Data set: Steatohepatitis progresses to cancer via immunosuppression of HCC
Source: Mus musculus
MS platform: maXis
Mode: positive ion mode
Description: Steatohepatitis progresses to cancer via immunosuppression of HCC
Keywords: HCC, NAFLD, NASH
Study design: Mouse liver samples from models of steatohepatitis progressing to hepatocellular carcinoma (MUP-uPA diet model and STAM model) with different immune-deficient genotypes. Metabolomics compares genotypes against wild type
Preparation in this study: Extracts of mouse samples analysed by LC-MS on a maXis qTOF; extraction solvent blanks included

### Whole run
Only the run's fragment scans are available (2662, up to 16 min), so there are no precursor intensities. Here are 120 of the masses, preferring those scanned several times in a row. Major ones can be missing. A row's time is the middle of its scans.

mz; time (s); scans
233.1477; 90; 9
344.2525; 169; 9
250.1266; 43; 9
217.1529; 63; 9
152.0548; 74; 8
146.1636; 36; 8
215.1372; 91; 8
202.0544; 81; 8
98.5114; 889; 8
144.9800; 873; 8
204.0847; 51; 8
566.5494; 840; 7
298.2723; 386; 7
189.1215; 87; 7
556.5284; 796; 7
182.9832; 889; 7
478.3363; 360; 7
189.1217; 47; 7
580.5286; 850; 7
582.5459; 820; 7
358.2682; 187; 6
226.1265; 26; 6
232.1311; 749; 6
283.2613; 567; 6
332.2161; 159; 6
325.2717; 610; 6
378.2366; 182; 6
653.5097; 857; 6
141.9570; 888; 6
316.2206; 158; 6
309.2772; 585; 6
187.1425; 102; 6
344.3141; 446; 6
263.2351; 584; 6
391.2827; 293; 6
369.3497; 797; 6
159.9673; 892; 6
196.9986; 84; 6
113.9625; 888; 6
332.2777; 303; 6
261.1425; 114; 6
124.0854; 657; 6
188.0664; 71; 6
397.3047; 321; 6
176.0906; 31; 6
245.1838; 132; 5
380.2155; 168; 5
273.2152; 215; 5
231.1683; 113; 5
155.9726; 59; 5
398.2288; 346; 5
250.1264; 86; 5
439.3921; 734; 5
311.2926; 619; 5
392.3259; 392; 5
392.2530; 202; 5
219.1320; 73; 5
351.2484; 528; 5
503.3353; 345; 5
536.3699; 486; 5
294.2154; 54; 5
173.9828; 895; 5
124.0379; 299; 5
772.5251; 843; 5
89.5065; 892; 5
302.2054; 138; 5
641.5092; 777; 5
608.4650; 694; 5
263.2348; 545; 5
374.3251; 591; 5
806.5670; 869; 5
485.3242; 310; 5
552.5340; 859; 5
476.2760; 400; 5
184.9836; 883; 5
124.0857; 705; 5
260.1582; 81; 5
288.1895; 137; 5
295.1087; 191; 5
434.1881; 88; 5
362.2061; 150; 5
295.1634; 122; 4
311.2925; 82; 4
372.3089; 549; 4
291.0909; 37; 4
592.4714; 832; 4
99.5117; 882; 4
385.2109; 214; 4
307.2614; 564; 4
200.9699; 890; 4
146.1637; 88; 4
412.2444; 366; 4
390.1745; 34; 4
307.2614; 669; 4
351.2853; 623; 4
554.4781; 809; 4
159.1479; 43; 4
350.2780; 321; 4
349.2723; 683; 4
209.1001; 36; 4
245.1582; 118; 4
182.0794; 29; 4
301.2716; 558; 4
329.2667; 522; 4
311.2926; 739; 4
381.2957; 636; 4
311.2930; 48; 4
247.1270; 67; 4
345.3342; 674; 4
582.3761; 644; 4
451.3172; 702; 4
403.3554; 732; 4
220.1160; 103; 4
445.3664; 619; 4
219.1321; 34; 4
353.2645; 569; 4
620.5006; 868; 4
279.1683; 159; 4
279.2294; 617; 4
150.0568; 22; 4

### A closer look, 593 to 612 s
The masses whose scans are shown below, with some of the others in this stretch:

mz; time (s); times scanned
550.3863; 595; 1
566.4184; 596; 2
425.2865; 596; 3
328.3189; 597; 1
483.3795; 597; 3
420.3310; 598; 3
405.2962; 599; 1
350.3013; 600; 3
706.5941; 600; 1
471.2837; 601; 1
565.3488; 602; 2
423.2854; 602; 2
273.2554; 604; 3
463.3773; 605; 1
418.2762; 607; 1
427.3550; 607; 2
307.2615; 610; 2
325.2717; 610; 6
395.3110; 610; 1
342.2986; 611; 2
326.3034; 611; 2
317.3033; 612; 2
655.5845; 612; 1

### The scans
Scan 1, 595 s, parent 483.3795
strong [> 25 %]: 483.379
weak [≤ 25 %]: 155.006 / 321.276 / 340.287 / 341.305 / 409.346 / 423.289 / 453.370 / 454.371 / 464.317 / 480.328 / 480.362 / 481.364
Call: Best ion formula, uncertain: C30H52NaO3+. This scan alone may not settle the call.

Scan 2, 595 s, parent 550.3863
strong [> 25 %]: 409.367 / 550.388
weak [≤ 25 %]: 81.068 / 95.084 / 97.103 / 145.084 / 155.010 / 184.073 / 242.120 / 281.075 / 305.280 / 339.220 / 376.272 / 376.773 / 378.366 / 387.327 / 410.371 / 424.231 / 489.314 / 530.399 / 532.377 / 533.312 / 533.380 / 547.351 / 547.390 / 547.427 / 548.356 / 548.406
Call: Neutral losses: H2O to 532.377. Formula candidates: C35H52NO4+ 0.54; C28H57NO7P+ 0.42. Assuming C35H52NO4+: peaks explained: 532.377 C35H50NO3+, 305.280 C21H37O+, 281.075 C17H13O4+, 145.084 C7H13O3+, 95.084 C7H11+, 81.068 C6H9+.

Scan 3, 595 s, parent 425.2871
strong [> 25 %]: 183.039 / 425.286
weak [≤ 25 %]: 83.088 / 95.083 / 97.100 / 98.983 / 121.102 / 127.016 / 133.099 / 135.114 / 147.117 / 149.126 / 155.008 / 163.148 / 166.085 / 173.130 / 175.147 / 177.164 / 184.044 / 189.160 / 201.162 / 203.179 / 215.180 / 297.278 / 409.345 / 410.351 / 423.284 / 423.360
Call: By mass alone: 163.148 C12H19+, 97.100 C7H13+.

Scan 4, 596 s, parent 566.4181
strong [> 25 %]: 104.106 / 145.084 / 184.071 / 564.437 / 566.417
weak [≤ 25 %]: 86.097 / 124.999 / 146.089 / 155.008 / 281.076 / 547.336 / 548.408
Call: Fragments are those of a lysophosphatidylcholine. Mass fits LPC 21:0, C29H60NO7P, as [M+H]+. Branching and the place of the chain on the backbone are not determined.
Peaks:
566.417: precursor
548.408: C29H59NO6P+ loss of H2O
184.071: C5H15NO4P+
155.008: C3H8O5P+
145.084: C7H13O3+
124.999: C2H6O4P+
104.106: C5H14NO+
86.097: C5H12N+

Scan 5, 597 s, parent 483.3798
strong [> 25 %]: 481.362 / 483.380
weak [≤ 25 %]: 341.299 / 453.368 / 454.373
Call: Best ion formula, uncertain: C30H52NaO3+. This scan alone may not settle the call.

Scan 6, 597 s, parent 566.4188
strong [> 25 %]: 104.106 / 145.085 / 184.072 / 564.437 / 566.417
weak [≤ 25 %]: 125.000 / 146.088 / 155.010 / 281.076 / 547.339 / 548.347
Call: Likely the lipid PE O-24:0 (C29H60NO7P, [M+H]+).
Peaks:
566.417: precursor
184.072: C5H15NO4P+
155.010: C3H8O5P+
145.085: C7H13O3+
125.000: C2H6O4P+
104.106: C5H14NO+

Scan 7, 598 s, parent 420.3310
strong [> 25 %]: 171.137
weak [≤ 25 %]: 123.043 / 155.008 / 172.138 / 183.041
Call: [M+NH4]+ of C22H42O6, probably Triethylene glycol bis(2-ethylhexanoate), CCCCC(CC)C(=O)OCCOCCOCCOC(=O)C(CC)CCCC.
Chance of each structure for C22H42O6 [M+NH4]+:
0.75 Triethylene glycol bis(2-ethylhexanoate), CCCCC(CC)C(=O)OCCOCCOCCOC(=O)C(CC)CCCC
0.25 something else
Peaks:
171.137: C10H19O2+ (piece *CCOC(=O)C(CC)CCCC)
123.043: C7H7O2+

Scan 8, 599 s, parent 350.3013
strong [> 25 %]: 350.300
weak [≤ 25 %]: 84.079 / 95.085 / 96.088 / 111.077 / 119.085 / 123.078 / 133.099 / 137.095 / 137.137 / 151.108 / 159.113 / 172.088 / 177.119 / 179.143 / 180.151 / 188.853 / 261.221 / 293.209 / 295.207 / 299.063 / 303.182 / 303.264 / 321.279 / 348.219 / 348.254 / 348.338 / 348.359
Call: Best ion formula, uncertain: C20H41NNaO2+. This ion alone may not settle the call.

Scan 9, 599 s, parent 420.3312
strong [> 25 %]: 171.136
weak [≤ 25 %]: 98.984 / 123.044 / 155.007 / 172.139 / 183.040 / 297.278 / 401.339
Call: Best ion formula, uncertain: C22H46NO6+. This scan alone may not settle the call.
Peaks:
297.278: C19H37O2+
171.136: C10H19O2+
123.044: C7H7O2+

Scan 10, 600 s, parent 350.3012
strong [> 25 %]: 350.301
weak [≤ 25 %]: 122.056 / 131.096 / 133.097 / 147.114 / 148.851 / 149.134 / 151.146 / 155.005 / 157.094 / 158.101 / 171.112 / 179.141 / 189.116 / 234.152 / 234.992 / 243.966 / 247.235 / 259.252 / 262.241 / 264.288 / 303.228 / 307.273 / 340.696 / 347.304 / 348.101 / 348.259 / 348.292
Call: The ion is C20H41NNaO2+. This ion alone may not settle the call.

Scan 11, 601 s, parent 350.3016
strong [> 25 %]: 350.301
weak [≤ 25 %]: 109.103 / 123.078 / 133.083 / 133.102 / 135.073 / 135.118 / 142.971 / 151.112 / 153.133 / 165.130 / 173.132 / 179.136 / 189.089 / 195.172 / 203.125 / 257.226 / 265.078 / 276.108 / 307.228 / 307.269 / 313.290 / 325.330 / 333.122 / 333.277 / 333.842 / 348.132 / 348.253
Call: The ion is C20H41NNaO2+. This ion alone may not settle the call.

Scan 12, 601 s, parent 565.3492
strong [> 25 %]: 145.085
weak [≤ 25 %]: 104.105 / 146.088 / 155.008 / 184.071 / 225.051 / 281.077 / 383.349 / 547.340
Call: C28H54O9P+; most likely C28H53O9P as [M+H]+. No structure assigned.
Peaks:
547.340: C28H52O8P+ loss of H2O
383.349: C24H47O3+
155.008: C3H8O5P+
145.085: C7H13O3+

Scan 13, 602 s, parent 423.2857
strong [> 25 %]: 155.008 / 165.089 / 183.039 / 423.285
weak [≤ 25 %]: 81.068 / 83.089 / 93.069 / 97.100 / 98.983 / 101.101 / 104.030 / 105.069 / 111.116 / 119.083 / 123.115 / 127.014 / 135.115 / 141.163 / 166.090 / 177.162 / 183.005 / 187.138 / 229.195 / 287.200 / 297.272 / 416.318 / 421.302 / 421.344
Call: Best ion formula, uncertain: C21H44O6P+. This scan alone may not settle the call.
Peaks:
423.285: precursor
287.200: C19H27O2+
229.195: C17H25+
183.039: C5H12O5P+
177.162: C13H21+
165.089: C10H13O2+
155.008: C3H8O5P+
141.163: C10H21+
135.115: C10H15+
127.014: C2H8O4P+
123.115: C9H15+
119.083: C9H11+
111.116: C8H15+
105.069: C8H9+
98.983: H4O4P+
97.100: C7H13+
93.069: C7H9+
81.068: C6H9+

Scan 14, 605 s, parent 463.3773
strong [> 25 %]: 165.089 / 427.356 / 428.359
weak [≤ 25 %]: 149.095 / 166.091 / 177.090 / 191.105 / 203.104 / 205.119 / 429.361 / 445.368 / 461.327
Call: The ion is C29H51O4+.
Peaks:
445.368: C29H49O3+ loss of H2O
427.356: C29H47O2+ loss of 2 H2O
205.119: C13H17O2+
203.104: C13H15O2+
191.105: C12H15O2+
177.090: C11H13O2+
165.089: C10H13O2+
149.095: C10H13O+

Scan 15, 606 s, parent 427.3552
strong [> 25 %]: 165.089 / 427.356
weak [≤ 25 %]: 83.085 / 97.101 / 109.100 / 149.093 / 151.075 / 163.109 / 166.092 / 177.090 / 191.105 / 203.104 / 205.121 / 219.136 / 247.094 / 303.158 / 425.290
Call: The ion is C29H47O2+. Class: Prenol lipids.
Chance of each structure for C29H46O2 [M+H]+:
0.48 CC(C)=CCCC(C)=CCCC(C)CCCC1(C)CCc2c(C)c(O)c(C)c(C)c2O1
0.52 something else
Peaks:
427.356: precursor
219.136: C14H19O2+
205.121: C13H17O2+
203.104: C13H15O2+
191.105: C12H15O2+
177.090: C11H13O2+
165.089: C10H13O2+
163.109: C11H15O+
151.075: C9H11O2+
109.100: C8H13+
97.101: C7H13+
83.085: C6H11+

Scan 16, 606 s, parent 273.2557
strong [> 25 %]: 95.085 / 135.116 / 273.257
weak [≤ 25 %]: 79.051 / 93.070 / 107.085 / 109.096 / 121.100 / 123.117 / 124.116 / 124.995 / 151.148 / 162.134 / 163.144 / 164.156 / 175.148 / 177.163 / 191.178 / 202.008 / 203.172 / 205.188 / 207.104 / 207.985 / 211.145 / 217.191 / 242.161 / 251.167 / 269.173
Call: The ion is C20H33+.

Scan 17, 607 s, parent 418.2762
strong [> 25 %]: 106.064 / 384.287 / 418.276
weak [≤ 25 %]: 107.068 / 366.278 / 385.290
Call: Neutral losses: H2S to 384.287. Formula candidates: C25H40NO2S+ 0.74. If right, neutral C25H39NO2S, [M+H]+. Assuming C25H40NO2S+: fragment formulas: 384.287 C25H38NO2+, 106.064 C7H8N+.

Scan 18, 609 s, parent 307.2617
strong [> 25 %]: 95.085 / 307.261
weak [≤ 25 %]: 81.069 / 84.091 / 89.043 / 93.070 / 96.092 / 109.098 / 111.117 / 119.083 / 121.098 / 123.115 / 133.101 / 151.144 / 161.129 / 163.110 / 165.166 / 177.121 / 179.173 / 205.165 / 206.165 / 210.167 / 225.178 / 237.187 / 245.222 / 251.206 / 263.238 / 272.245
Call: The ion is C20H35O2+.
Peaks:
307.261: precursor
263.238: C18H31O+ loss of C2H4O
245.222: C18H29+ loss of C2H6O2
163.110: C11H15O+
133.101: C10H13+
123.115: C9H15+
121.098: C9H13+
119.083: C9H11+
111.117: C8H15+
95.085: C7H11+
93.070: C7H9+
81.069: C6H9+

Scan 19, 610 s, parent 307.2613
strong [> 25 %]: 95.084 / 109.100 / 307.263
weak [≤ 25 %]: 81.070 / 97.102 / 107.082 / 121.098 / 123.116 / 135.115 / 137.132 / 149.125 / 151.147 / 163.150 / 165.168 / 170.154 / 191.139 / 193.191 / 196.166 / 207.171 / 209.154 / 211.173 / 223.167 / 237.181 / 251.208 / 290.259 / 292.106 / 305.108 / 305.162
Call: The ion is C20H35O2+.
Chance of each structure for C20H36O3 [M+H-H2O]+:
0.19 CC(CCC1C(C)(O)CCC2C(C)(C)CCCC21C)CC(=O)O
0.81 something else
Peaks:
307.263: precursor
237.181: C15H25O2+ loss of C5H10
223.167: C14H23O2+ loss of C6H12
209.154: C13H21O2+ loss of C7H14
207.171: C14H23O+
151.147: C11H19+
137.132: C10H17+
135.115: C10H15+
123.116: C9H15+
109.100: C8H13+
97.102: C7H13+
95.084: C7H11+
81.070: C6H9+

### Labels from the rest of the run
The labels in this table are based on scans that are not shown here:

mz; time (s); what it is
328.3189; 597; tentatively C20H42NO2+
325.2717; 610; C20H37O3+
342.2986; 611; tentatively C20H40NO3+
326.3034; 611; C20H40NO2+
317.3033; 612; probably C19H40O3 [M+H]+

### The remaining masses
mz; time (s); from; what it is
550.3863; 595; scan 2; unlabelled
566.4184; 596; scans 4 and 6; LPC 21:0, C29H60NO7P [M+H]+
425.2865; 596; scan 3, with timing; probably [M+Na]+ of the molecule that gives 420.3310 (likely Triethylene glycol bis(2-ethylhexanoate)), usually a lab contaminant
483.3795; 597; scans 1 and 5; tentatively C30H52NaO3+
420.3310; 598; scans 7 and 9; likely Triethylene glycol bis(2-ethylhexanoate), C22H42O6 [M+NH4]+, usually a lab contaminant
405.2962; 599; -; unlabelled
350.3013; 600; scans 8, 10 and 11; tentatively C20H41NNaO2+
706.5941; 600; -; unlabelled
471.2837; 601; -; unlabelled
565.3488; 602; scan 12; probably C28H53O9P [M+H]+
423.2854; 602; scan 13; tentatively C21H44O6P+
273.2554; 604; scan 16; probably C20H33+
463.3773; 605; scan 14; C29H51O4+
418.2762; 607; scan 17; unlabelled
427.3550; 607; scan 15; C29H47O2+
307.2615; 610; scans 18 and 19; C20H35O2+
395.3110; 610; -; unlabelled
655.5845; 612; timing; probably [2M+Na]+ of the molecule that gives 317.3033 (C19H40O3)

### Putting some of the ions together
- At 598 s, 2 masses probably come from one molecule, likely Triethylene glycol bis(2-ethylhexanoate) (C22H42O6), usually a lab contaminant: 420.3310 [M+NH4]+ and 425.2865 [M+Na]+.
- At 612 s, 2 masses probably come from one molecule, C19H40O3: 317.3033 [M+H]+ and 655.5845 [2M+Na]+.